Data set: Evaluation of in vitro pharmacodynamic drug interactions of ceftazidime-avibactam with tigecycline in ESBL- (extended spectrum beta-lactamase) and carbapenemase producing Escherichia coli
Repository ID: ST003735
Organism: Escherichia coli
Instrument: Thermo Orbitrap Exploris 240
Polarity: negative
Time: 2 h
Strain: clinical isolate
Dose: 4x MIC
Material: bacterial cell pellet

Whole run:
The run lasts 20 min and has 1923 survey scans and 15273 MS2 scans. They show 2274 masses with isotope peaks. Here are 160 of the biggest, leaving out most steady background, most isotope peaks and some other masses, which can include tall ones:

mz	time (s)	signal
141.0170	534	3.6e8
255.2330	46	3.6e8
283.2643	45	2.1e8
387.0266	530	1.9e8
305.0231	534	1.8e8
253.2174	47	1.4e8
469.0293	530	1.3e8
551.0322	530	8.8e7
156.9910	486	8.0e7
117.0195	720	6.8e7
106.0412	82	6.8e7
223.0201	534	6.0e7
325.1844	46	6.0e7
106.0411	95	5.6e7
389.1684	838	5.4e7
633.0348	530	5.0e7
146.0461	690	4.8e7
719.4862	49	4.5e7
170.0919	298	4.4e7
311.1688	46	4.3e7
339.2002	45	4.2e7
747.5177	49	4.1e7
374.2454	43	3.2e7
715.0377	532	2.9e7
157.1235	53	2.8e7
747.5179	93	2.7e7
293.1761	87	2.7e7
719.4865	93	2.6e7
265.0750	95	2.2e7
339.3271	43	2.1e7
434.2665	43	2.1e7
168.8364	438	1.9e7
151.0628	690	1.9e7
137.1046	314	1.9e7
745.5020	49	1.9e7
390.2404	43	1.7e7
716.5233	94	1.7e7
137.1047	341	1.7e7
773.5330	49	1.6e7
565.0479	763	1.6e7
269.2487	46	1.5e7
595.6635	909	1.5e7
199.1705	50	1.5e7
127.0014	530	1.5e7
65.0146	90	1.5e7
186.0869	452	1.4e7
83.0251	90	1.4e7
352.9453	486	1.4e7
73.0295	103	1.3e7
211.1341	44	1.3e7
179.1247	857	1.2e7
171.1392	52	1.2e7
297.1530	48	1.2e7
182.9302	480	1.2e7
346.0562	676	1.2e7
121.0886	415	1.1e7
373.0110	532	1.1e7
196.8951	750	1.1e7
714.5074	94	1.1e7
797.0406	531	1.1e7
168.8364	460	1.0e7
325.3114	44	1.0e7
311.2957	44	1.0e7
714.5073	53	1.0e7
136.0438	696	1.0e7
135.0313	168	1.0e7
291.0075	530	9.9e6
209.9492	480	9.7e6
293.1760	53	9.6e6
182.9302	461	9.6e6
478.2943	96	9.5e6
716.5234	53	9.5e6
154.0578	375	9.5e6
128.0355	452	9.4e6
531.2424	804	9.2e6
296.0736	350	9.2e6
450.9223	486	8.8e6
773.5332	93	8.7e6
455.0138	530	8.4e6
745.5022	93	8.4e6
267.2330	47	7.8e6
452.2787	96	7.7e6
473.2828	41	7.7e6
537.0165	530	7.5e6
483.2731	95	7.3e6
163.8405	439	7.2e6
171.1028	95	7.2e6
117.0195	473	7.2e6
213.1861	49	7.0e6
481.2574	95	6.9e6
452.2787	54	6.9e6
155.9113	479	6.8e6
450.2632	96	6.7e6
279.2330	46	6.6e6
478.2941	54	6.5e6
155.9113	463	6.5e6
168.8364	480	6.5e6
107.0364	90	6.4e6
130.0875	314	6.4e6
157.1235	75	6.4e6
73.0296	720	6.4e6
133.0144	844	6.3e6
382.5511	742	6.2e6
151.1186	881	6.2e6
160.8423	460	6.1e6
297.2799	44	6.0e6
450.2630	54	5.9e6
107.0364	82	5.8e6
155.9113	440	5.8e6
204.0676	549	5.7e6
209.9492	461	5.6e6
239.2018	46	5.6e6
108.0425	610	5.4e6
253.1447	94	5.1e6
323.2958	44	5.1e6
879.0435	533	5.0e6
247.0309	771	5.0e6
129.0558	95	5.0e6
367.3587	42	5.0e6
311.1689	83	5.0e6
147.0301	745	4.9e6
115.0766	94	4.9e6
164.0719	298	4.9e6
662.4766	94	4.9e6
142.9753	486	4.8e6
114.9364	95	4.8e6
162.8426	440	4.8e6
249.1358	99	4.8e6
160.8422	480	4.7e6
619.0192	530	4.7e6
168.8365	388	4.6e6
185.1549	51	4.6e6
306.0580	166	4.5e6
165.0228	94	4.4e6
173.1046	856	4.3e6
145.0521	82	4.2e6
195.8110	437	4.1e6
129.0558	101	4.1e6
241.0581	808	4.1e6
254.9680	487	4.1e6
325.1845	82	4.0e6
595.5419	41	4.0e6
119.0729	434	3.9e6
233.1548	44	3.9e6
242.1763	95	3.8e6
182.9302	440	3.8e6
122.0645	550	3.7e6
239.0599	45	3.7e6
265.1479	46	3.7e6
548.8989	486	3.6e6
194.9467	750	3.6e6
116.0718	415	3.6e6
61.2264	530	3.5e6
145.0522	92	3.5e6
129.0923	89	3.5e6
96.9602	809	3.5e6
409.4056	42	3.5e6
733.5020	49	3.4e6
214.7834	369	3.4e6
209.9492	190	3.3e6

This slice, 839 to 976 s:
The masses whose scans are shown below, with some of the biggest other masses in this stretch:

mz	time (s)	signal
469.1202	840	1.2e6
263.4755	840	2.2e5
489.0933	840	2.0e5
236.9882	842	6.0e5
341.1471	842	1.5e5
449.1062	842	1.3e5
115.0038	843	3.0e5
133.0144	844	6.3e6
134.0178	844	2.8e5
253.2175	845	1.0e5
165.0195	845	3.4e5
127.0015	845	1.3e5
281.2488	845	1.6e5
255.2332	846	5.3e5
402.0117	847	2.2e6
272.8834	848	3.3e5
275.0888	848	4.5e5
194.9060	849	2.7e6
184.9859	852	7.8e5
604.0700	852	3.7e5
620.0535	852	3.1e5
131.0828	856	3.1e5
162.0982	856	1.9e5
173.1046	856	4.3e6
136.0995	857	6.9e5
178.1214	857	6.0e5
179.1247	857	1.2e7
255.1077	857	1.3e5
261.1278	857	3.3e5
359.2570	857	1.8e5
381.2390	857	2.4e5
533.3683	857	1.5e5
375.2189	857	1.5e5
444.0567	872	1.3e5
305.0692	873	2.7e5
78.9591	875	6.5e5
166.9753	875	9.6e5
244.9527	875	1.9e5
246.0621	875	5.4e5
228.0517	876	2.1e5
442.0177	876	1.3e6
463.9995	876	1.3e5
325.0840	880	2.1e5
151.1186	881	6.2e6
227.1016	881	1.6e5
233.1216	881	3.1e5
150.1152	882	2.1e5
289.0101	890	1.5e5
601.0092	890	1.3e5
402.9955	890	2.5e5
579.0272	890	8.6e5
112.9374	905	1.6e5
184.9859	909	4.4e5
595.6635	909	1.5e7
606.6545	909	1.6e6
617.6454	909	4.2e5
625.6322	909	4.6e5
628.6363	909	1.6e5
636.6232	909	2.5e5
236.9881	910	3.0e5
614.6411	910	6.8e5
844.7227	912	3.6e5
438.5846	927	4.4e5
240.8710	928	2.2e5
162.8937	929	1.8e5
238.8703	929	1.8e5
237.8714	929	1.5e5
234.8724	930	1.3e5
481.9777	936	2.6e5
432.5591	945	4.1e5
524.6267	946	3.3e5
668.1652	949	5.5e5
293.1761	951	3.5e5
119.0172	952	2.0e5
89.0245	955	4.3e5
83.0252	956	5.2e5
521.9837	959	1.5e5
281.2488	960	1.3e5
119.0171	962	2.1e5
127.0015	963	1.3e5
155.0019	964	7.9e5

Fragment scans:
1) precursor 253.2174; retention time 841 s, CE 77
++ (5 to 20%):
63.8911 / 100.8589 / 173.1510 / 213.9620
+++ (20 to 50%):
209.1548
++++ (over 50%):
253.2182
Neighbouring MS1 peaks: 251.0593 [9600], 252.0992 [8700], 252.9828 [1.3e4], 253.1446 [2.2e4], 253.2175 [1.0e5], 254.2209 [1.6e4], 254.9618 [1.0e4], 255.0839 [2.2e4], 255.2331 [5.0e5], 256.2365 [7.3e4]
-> C16H29O2-; most likely C16H30O2 as [M-H]-. No structure assigned.

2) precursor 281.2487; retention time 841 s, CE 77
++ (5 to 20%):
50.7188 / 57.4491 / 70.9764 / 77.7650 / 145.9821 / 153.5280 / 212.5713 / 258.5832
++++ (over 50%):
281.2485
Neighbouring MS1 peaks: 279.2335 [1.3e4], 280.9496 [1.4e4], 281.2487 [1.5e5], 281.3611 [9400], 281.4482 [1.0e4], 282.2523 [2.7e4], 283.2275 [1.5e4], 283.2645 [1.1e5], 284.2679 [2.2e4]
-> Ion formula C18H33O2-; adduct and structure open. This scan alone may not settle the call. Much of the strong signal is not assigned to this ion.

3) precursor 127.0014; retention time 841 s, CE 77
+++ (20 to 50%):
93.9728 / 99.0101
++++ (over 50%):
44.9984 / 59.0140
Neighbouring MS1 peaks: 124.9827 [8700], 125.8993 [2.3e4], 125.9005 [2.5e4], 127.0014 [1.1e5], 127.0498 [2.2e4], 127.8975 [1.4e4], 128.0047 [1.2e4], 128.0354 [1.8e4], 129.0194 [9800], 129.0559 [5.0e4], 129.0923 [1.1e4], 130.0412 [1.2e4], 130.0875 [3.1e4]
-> Likely salt cluster ion: C3H4O4Na-.

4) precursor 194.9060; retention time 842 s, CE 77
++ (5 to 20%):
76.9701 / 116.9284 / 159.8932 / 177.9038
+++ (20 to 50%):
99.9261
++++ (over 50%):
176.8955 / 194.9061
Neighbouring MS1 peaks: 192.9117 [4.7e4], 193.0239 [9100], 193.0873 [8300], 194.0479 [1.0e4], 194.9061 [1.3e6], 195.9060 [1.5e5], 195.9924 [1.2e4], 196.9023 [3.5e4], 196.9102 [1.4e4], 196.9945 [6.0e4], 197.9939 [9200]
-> Reads as inorganic or metal-containing ion.

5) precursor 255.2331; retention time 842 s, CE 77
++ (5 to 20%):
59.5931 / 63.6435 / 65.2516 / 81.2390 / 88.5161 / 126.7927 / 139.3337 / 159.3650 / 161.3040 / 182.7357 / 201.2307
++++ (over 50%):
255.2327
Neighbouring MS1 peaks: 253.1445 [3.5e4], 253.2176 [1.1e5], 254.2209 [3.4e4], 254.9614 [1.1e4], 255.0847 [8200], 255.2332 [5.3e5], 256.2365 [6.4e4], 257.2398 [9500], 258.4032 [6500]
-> Ion formula C16H31O2-; adduct and structure open. This scan alone may not settle the call.

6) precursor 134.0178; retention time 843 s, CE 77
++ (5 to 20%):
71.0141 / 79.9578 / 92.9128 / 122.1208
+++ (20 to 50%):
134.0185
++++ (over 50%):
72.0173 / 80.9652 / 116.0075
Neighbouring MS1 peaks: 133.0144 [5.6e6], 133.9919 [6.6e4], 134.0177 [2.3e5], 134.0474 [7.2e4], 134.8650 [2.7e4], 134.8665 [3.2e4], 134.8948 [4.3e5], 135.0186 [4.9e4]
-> Ion formula C4H5O5-; adduct and structure open. The selected precursor is its M+1 isotope peak.

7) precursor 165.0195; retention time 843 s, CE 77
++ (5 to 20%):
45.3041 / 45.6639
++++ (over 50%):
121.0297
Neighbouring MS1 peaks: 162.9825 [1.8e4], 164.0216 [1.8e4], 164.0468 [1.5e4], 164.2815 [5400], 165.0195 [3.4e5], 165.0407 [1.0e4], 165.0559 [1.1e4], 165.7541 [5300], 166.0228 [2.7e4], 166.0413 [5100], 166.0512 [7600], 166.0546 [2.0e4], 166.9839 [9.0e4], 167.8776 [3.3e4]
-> C8H5O4-; most likely C8H6O4 as [M-H]-. No structure assigned. This scan alone may not settle the call.
Annotated peaks: 121.0297 C7H5O2-

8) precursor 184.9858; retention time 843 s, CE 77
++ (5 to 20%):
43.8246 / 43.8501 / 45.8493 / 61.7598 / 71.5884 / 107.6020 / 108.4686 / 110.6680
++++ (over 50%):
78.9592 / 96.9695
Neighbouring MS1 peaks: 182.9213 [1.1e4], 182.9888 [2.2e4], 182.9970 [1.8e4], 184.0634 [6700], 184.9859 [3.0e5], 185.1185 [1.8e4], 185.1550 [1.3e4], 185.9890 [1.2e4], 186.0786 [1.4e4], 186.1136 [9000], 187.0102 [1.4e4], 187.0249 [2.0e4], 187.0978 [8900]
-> Tentatively 3-phosphoglyceric acid, O=C(O)C(O)COP(=O)(O)O (C3H7O7P, [M-H]-).
Ranked candidates for C3H7O7P [M-H]-: 3-phosphoglyceric acid, O=C(O)C(O)COP(=O)(O)O, p=0.59; 2-phosphoglyceric acid, O=C(O)C(CO)OP(=O)(O)O, p=0.22; phosphono 2,3-dihydroxypropanoate, O=C(OP(=O)(O)O)C(O)CO, p=0.03; none of these, p=0.16
Annotated peaks: 96.9695 H2O4P-; 78.9592 O3P-

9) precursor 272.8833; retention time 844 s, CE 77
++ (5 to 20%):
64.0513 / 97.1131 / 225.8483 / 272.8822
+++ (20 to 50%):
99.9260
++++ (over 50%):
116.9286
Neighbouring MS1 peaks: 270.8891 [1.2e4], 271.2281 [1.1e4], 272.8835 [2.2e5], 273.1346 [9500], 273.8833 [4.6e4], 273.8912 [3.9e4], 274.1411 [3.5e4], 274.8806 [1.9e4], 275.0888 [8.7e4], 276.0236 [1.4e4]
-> Reads as inorganic or metal-containing ion.

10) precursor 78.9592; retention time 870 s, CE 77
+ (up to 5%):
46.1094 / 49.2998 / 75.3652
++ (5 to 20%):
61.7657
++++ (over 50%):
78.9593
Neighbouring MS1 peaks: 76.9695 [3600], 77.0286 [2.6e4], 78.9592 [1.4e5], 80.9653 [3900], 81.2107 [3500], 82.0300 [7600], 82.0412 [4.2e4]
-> Ion formula O3P-; adduct and structure open. May be an in-source fragment.

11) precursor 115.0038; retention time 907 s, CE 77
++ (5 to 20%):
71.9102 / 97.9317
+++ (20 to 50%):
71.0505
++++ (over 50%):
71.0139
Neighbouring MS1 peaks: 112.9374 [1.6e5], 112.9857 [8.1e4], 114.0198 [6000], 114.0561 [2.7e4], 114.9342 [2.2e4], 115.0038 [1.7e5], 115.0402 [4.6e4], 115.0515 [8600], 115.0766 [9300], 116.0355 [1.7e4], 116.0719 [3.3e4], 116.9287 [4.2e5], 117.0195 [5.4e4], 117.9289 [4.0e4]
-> Tentatively Fumaric acid, O=C(O)C=CC(=O)O (C4H4O4, [M-H]-). This scan alone may not settle the call.
Ranked candidates for C4H4O4 [M-H]-: Fumaric acid, O=C(O)C=CC(=O)O, p=0.62; none of these, p=0.38
Annotated peaks: 71.0139 C3H3O2-

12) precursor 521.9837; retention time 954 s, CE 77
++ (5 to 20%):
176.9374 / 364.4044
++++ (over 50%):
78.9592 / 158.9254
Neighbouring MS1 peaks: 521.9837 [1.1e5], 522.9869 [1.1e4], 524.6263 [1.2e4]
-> Ion formula C10H15N5O14P3-; adduct and structure open.
Ranked candidates for C10H16N5O14P3 [M-H]-: Guanosine triphosphate, Nc1nc2c(ncn2C2OC(COP(=O)(O)OP(=O)(O)OP(=O)(O)O)C(O)C2O)c(=O)[nH]1, p=0.14; Nc1nc2c([nH]c(=O)n2C2CC(O)C(COP(=O)(O)OP(=O)(O)OP(=O)(O)O)O2)c(=O)[nH]1, p=0.12; none of these, p=0.74
Annotated peaks: 78.9592 O3P-

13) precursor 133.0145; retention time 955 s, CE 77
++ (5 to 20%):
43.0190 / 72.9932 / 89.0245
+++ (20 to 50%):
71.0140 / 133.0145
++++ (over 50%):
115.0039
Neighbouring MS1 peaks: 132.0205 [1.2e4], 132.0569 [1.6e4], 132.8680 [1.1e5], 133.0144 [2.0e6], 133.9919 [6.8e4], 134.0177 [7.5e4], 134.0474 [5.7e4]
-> Neutral formula C4H6O5 ([M-H]-); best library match Malic acid, SMILES O=C(O)CC(O)C(=O)O. Class: Organic acids and derivatives > Hydroxy acids and derivatives.
Annotated peaks: 133.0145 C4H5O5- precursor; 115.0039 C4H3O4-; 89.0245 C3H5O3-; 72.9932 C2HO3-; 71.0140 C3H3O2-; 43.0190 C2H3O-

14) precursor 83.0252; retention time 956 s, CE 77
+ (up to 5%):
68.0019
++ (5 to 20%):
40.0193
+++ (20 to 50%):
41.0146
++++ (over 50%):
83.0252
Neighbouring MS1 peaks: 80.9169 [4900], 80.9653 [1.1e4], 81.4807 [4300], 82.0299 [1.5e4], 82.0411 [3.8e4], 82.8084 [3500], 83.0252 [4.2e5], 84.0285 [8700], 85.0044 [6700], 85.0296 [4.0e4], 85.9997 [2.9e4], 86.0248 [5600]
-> C3H3N2O-; most likely C3H4N2O as [M-H]-. No structure assigned.
Ranked candidates for C3H4N2O [M-H]-: N-cyanoacetamide, CC(=O)NC#N, p=0.43; none of these, p=0.57
Annotated peaks: 83.0252 C3H3N2O- precursor; 68.0019 C2N2O-•; 40.0193 C2H2N-

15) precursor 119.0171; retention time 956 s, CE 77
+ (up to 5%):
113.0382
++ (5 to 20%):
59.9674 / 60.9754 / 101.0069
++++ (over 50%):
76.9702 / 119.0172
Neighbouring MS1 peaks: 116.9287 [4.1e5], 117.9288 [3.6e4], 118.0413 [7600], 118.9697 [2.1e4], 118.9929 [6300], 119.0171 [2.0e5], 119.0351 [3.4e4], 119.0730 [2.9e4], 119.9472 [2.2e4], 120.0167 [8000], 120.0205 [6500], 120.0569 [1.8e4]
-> Ion formula probably C4H7O2S-. Class: Sulfonyls.
Annotated peaks: 119.0172 C4H7O2S- precursor; 101.0069 C4H5OS-; 76.9702 CHO2S-; 60.9754 CHOS-

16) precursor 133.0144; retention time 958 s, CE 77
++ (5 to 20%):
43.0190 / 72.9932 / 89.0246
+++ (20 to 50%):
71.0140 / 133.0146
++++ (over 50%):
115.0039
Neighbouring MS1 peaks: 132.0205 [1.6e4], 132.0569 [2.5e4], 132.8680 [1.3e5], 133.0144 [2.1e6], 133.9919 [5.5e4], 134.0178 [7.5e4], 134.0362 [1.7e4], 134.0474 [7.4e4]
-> [M-H]- of Malic acid (C4H6O5); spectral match. O=C(O)CC(O)C(=O)O. Class: Organic acids and derivatives > Hydroxy acids and derivatives.
Annotated peaks: 133.0146 C4H5O5- precursor; 115.0039 C4H3O4-; 89.0246 C3H5O3-; 72.9932 C2HO3-; 71.0140 C3H3O2-; 43.0190 C2H3O-

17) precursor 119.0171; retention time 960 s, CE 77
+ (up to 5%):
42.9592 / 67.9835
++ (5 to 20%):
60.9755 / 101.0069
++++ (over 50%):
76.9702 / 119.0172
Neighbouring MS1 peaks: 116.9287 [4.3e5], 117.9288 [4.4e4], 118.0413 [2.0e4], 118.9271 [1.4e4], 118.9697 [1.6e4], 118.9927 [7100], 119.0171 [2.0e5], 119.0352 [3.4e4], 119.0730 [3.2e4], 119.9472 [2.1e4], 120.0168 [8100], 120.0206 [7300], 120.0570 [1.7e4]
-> Ion formula probably C4H7O2S-. Class: Sulfonyls.
Annotated peaks: 119.0172 C4H7O2S- precursor; 101.0069 C4H5OS-; 76.9702 CHO2S-; 60.9755 CHOS-

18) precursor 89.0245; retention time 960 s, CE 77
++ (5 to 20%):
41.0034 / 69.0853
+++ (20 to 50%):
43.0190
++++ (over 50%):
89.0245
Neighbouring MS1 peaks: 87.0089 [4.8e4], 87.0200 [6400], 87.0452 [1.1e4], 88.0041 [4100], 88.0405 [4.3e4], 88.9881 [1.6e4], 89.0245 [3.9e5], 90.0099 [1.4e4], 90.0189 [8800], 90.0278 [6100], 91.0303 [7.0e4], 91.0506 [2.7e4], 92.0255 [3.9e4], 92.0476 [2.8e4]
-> Ion formula C3H5O3-; adduct and structure open.
Annotated peaks: 89.0245 C3H5O3- precursor; 43.0190 C2H3O-; 41.0034 C2HO-

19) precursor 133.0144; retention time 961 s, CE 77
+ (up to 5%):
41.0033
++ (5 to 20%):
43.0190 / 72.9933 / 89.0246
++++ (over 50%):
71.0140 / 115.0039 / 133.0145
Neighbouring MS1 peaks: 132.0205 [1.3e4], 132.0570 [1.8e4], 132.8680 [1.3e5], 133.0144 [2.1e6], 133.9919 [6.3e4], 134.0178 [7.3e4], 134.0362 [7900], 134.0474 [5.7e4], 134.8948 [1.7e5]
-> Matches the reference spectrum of Malic acid. Formula C4H6O5, ion [M-H]-, structure O=C(O)CC(O)C(=O)O. Class: Organic acids and derivatives / Hydroxy acids and derivatives.
Annotated peaks: 133.0145 C4H5O5- precursor; 115.0039 C4H3O4-; 89.0246 C3H5O3-; 72.9933 C2HO3-; 71.0140 C3H3O2-; 43.0190 C2H3O-; 41.0033 C2HO-

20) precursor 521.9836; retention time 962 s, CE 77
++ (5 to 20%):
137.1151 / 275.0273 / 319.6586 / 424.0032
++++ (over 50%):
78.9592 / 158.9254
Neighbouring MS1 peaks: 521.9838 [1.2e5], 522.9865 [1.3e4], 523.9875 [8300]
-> C10H15N5O14P3-; most likely C10H16N5O14P3 as [M-H]-. No structure assigned.
Ranked candidates for C10H16N5O14P3 [M-H]-: Nc1nc2c(c(=O)[nH]1)NC1N2C2OC(COP(=O)(O)OP(=O)(O)OP(=O)(O)O)C1(O)C2O, p=0.11; Guanosine triphosphate, Nc1nc2c(ncn2C2OC(COP(=O)(O)OP(=O)(O)OP(=O)(O)O)C(O)C2O)c(=O)[nH]1, p=0.11; Nc1nc2c([nH]c(=O)n2C2CC(O)C(COP(=O)(O)OP(=O)(O)OP(=O)(O)O)O2)c(=O)[nH]1, p=0.10; Nc1nc2c(ncn2C2CC(O)C(C(O)OP(=O)(O)OP(=O)(O)OP(=O)(O)O)O2)c(=O)[nH]1, p=0.03; Cc1cn(C2CC(O)C(COP(=O)(O)OP(=O)(O)OP(=O)(O)O)(N=[N+]=[N-])O2)c(=O)[nH]c1=O, p=0.03; none of these, p=0.62
Annotated peaks: 275.0273 C7H7N4O8-; 78.9592 O3P-

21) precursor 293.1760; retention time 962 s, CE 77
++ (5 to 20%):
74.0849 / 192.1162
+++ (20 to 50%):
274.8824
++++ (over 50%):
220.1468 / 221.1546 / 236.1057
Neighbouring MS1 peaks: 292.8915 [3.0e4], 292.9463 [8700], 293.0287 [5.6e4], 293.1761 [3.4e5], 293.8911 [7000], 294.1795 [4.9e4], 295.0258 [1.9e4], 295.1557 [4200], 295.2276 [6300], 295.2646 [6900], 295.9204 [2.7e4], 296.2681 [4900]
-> Formula only (level 4): ion C17H25O4-; adduct uncertain.
Annotated peaks: 236.1057 C13H16O4-•; 221.1546 C14H21O2-; 220.1468 C14H20O2-•; 192.1162 C12H16O2-•

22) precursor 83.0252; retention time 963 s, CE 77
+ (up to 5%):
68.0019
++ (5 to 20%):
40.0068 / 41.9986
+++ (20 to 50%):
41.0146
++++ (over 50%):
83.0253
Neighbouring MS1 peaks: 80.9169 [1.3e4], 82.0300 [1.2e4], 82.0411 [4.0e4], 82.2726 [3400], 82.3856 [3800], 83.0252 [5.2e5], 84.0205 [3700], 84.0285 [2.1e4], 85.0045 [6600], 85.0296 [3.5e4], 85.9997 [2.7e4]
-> C3H3N2O-; most likely C3H4N2O as [M-H]-. No structure assigned.
Ranked candidates for C3H4N2O [M-H]-: N-cyanoacetamide, CC(=O)NC#N, p=0.43; none of these, p=0.57
Annotated peaks: 83.0253 C3H3N2O- precursor; 68.0019 C2N2O-•; 41.9986 CNO-

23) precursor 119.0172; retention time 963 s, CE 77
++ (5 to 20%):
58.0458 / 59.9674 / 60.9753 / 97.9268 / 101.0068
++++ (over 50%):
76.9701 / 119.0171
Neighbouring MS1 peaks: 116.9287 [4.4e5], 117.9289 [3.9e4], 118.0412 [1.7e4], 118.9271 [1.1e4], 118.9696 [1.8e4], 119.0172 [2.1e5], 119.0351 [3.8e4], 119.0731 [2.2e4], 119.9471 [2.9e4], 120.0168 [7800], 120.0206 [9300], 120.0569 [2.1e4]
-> Ion formula probably C4H7O2S-. Class: Sulfonyls.
Annotated peaks: 119.0171 C4H7O2S- precursor; 101.0068 C4H5OS-; 76.9701 CHO2S-; 60.9753 CHOS-

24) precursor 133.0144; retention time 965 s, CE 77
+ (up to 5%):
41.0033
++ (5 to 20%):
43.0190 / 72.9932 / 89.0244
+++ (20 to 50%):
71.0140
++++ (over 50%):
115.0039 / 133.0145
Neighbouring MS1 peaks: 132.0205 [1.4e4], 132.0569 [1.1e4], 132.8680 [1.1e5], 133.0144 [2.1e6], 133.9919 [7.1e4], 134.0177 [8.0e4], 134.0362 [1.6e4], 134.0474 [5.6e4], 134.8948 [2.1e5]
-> [M-H]-, C4H6O5, O=C(O)CC(O)C(=O)O, Malic acid [level 2]. Compound class: Organic acids and derivatives > Hydroxy acids and derivatives.
Annotated peaks: 133.0145 C4H5O5- precursor; 115.0039 C4H3O4-; 89.0244 C3H5O3-; 72.9932 C2HO3-; 71.0140 C3H3O2-; 43.0190 C2H3O-; 41.0033 C2HO-

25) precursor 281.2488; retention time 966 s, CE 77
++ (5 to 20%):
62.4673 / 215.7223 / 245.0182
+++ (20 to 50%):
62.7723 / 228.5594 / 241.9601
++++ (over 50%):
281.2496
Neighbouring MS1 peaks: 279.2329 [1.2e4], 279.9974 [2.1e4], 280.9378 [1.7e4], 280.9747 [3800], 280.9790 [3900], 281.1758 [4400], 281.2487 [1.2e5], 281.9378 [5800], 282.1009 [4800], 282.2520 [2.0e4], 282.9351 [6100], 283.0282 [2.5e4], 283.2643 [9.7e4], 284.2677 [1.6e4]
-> Ion formula C18H33O2-; adduct and structure open. This scan alone may not settle the call. Much of the strong signal is not assigned to this ion.

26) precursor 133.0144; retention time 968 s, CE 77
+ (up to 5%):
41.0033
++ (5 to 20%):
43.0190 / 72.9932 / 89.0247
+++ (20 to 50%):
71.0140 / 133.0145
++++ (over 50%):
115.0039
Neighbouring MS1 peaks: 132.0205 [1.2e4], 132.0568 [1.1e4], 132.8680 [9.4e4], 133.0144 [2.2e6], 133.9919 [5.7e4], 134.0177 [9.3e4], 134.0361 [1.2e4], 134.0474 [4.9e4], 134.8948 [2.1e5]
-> Neutral formula C4H6O5 ([M-H]-); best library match Malic acid, SMILES O=C(O)CC(O)C(=O)O. Class: Organic acids and derivatives / Hydroxy acids and derivatives.
Annotated peaks: 133.0145 C4H5O5- precursor; 115.0039 C4H3O4-; 89.0247 C3H5O3-; 72.9932 C2HO3-; 71.0140 C3H3O2-; 43.0190 C2H3O-; 41.0033 C2HO-

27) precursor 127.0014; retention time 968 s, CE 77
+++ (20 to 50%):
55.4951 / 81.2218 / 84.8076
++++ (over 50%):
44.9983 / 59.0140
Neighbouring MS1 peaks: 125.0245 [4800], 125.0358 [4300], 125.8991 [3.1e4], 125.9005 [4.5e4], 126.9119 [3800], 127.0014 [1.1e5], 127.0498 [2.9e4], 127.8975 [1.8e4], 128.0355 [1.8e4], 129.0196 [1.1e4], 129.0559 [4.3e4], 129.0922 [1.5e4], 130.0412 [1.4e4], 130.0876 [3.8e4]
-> Likely salt cluster ion: C3H4O4Na-.

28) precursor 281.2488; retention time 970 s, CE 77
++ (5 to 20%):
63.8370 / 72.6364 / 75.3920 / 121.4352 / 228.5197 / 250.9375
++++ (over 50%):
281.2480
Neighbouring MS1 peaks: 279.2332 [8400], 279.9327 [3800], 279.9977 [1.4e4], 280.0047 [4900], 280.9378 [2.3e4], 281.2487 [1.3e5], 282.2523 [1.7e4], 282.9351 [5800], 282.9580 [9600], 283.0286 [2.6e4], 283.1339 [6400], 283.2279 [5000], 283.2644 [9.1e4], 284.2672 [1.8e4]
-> Ion formula C18H33O2-; adduct and structure open. This scan alone may not settle the call. Much of the strong signal is not assigned to this ion.

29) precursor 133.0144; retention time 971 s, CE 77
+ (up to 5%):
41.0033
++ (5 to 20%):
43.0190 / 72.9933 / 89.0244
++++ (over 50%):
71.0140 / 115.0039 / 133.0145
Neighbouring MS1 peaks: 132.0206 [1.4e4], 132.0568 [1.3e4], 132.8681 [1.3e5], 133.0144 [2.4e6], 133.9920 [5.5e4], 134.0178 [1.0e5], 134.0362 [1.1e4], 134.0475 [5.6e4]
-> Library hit: Malic acid; C4H6O5; [M-H]-; O=C(O)CC(O)C(=O)O. (Hydroxy acids and derivatives).
Annotated peaks: 133.0145 C4H5O5- precursor; 115.0039 C4H3O4-; 89.0244 C3H5O3-; 72.9933 C2HO3-; 71.0140 C3H3O2-; 43.0190 C2H3O-; 41.0033 C2HO-

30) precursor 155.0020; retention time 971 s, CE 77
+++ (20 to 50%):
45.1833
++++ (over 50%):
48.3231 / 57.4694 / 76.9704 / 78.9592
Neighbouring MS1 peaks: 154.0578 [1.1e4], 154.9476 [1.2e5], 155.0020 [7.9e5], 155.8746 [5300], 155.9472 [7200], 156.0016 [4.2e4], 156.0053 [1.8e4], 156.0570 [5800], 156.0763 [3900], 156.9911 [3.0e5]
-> Ion formula probably C3H7O5S-. This scan alone may not settle the call.

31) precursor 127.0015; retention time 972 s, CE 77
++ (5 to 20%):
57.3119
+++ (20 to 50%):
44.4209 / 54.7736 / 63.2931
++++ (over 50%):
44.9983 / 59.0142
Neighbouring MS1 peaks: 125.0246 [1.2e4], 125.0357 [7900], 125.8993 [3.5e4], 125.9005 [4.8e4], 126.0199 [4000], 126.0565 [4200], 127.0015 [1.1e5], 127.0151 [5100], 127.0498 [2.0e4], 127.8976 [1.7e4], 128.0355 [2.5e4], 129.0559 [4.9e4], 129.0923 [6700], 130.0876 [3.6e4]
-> Likely salt cluster ion: C3H4O4Na-.

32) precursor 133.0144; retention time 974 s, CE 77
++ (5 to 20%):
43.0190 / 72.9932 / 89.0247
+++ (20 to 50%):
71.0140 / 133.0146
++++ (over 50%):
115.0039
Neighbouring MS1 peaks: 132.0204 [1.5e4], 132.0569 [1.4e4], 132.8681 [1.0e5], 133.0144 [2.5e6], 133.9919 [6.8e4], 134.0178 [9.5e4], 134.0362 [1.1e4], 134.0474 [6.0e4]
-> C4H6O5, seen as [M-H]-. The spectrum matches Malic acid, O=C(O)CC(O)C(=O)O (MSI level 2). Isomers are not excluded. Belongs to Organic acids and derivatives > Hydroxy acids and derivatives.
Annotated peaks: 133.0146 C4H5O5- precursor; 115.0039 C4H3O4-; 89.0247 C3H5O3-; 72.9932 C2HO3-; 71.0140 C3H3O2-; 43.0190 C2H3O-

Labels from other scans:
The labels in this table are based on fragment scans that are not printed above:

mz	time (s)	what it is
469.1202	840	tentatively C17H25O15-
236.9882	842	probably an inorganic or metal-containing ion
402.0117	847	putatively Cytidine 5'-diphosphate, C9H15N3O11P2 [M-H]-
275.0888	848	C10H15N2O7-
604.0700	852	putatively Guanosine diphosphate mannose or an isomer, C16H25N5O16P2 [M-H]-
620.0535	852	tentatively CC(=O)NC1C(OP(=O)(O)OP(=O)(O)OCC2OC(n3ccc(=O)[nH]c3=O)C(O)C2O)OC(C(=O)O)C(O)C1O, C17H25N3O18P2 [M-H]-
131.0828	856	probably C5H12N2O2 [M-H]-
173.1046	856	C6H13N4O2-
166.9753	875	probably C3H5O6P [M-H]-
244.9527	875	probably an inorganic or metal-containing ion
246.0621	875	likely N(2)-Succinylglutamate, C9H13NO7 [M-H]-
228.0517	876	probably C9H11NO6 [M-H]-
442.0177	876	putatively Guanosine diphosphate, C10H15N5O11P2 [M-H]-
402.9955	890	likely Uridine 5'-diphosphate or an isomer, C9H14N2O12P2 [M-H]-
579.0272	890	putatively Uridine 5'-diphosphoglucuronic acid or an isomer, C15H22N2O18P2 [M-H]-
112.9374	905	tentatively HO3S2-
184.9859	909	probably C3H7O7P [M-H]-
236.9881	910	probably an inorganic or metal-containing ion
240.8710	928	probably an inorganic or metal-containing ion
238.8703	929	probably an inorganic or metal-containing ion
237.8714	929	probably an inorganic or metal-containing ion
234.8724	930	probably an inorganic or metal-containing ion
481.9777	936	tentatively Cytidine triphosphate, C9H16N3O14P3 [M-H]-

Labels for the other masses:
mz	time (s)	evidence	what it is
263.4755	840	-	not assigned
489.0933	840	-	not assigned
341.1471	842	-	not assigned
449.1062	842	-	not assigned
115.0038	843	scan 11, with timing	tentatively Fumaric acid, C4H4O4 [M-H]-, though it may just be [M-H-H2O]- of the molecule that gives 133.0144 (putatively Malic acid)
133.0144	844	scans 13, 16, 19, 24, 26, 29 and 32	putatively Malic acid, C4H6O5 [M-H]-
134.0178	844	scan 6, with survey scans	probably an isotope peak of 133.0144
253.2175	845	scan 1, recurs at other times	probably C16H30O2 [M-H]- (perhaps background, or a peak's tail)
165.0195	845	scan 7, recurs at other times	probably C8H6O4 [M-H]- (perhaps background, or a peak's tail)
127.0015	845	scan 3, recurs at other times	probably a salt cluster ion (perhaps background, or a peak's tail)
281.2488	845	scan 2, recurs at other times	probably C18H33O2- (the spectrum may be mixed) (perhaps background, or a peak's tail)
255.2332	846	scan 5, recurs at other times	probably C16H31O2- (perhaps background, or a peak's tail)
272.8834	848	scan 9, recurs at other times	probably an inorganic or metal-containing ion (perhaps background, or a peak's tail)
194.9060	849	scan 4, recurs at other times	probably an inorganic or metal-containing ion (perhaps background, or a peak's tail)
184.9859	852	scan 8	tentatively 3-phosphoglyceric acid, C3H7O7P [M-H]-
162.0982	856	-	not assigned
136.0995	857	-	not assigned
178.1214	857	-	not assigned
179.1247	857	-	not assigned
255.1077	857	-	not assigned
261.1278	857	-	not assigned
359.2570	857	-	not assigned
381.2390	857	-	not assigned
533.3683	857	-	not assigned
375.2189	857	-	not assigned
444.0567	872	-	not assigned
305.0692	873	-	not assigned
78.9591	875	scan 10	probably O3P-
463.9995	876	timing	probably [M+Na-2H]- of the molecule that gives 442.0177 (putatively Guanosine diphosphate)
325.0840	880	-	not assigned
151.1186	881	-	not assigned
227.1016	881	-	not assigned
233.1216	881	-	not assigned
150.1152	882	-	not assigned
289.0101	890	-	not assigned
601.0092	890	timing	probably [M+Na-2H]- of the molecule that gives 579.0272 (putatively Uridine 5'-diphosphoglucuronic acid or an isomer)
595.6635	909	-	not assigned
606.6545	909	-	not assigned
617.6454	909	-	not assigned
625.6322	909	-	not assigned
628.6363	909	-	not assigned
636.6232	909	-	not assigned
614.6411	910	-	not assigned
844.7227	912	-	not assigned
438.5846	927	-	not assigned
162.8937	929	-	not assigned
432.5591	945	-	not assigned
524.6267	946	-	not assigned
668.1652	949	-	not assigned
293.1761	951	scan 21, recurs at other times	C17H25O4- (perhaps background, or a peak's tail)
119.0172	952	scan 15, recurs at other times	tentatively C4H7O2S- (perhaps background, or a peak's tail)
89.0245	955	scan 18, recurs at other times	C3H5O3- (perhaps background, or a peak's tail)
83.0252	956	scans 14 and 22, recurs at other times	probably C3H4N2O [M-H]- (perhaps background, or a peak's tail)
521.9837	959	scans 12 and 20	probably C10H16N5O14P3 [M-H]-
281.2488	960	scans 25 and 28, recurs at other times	probably C18H33O2- (the spectrum may be mixed) (perhaps background, or a peak's tail)
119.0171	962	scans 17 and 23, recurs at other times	tentatively C4H7O2S- (perhaps background, or a peak's tail)
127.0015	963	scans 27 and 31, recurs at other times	probably a salt cluster ion (perhaps background, or a peak's tail)
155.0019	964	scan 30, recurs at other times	tentatively C3H7O5S- (perhaps background, or a peak's tail)

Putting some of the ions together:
- At 876 s, 2 masses probably come from one molecule, putatively Guanosine diphosphate (C10H15N5O11P2): 442.0177 [M-H]- and 463.9995 [M+Na-2H]-.
- At 890 s, 2 masses probably come from one molecule, putatively Uridine 5'-diphosphoglucuronic acid or an isomer (C15H22N2O18P2): 579.0272 [M-H]- and 601.0092 [M+Na-2H]-.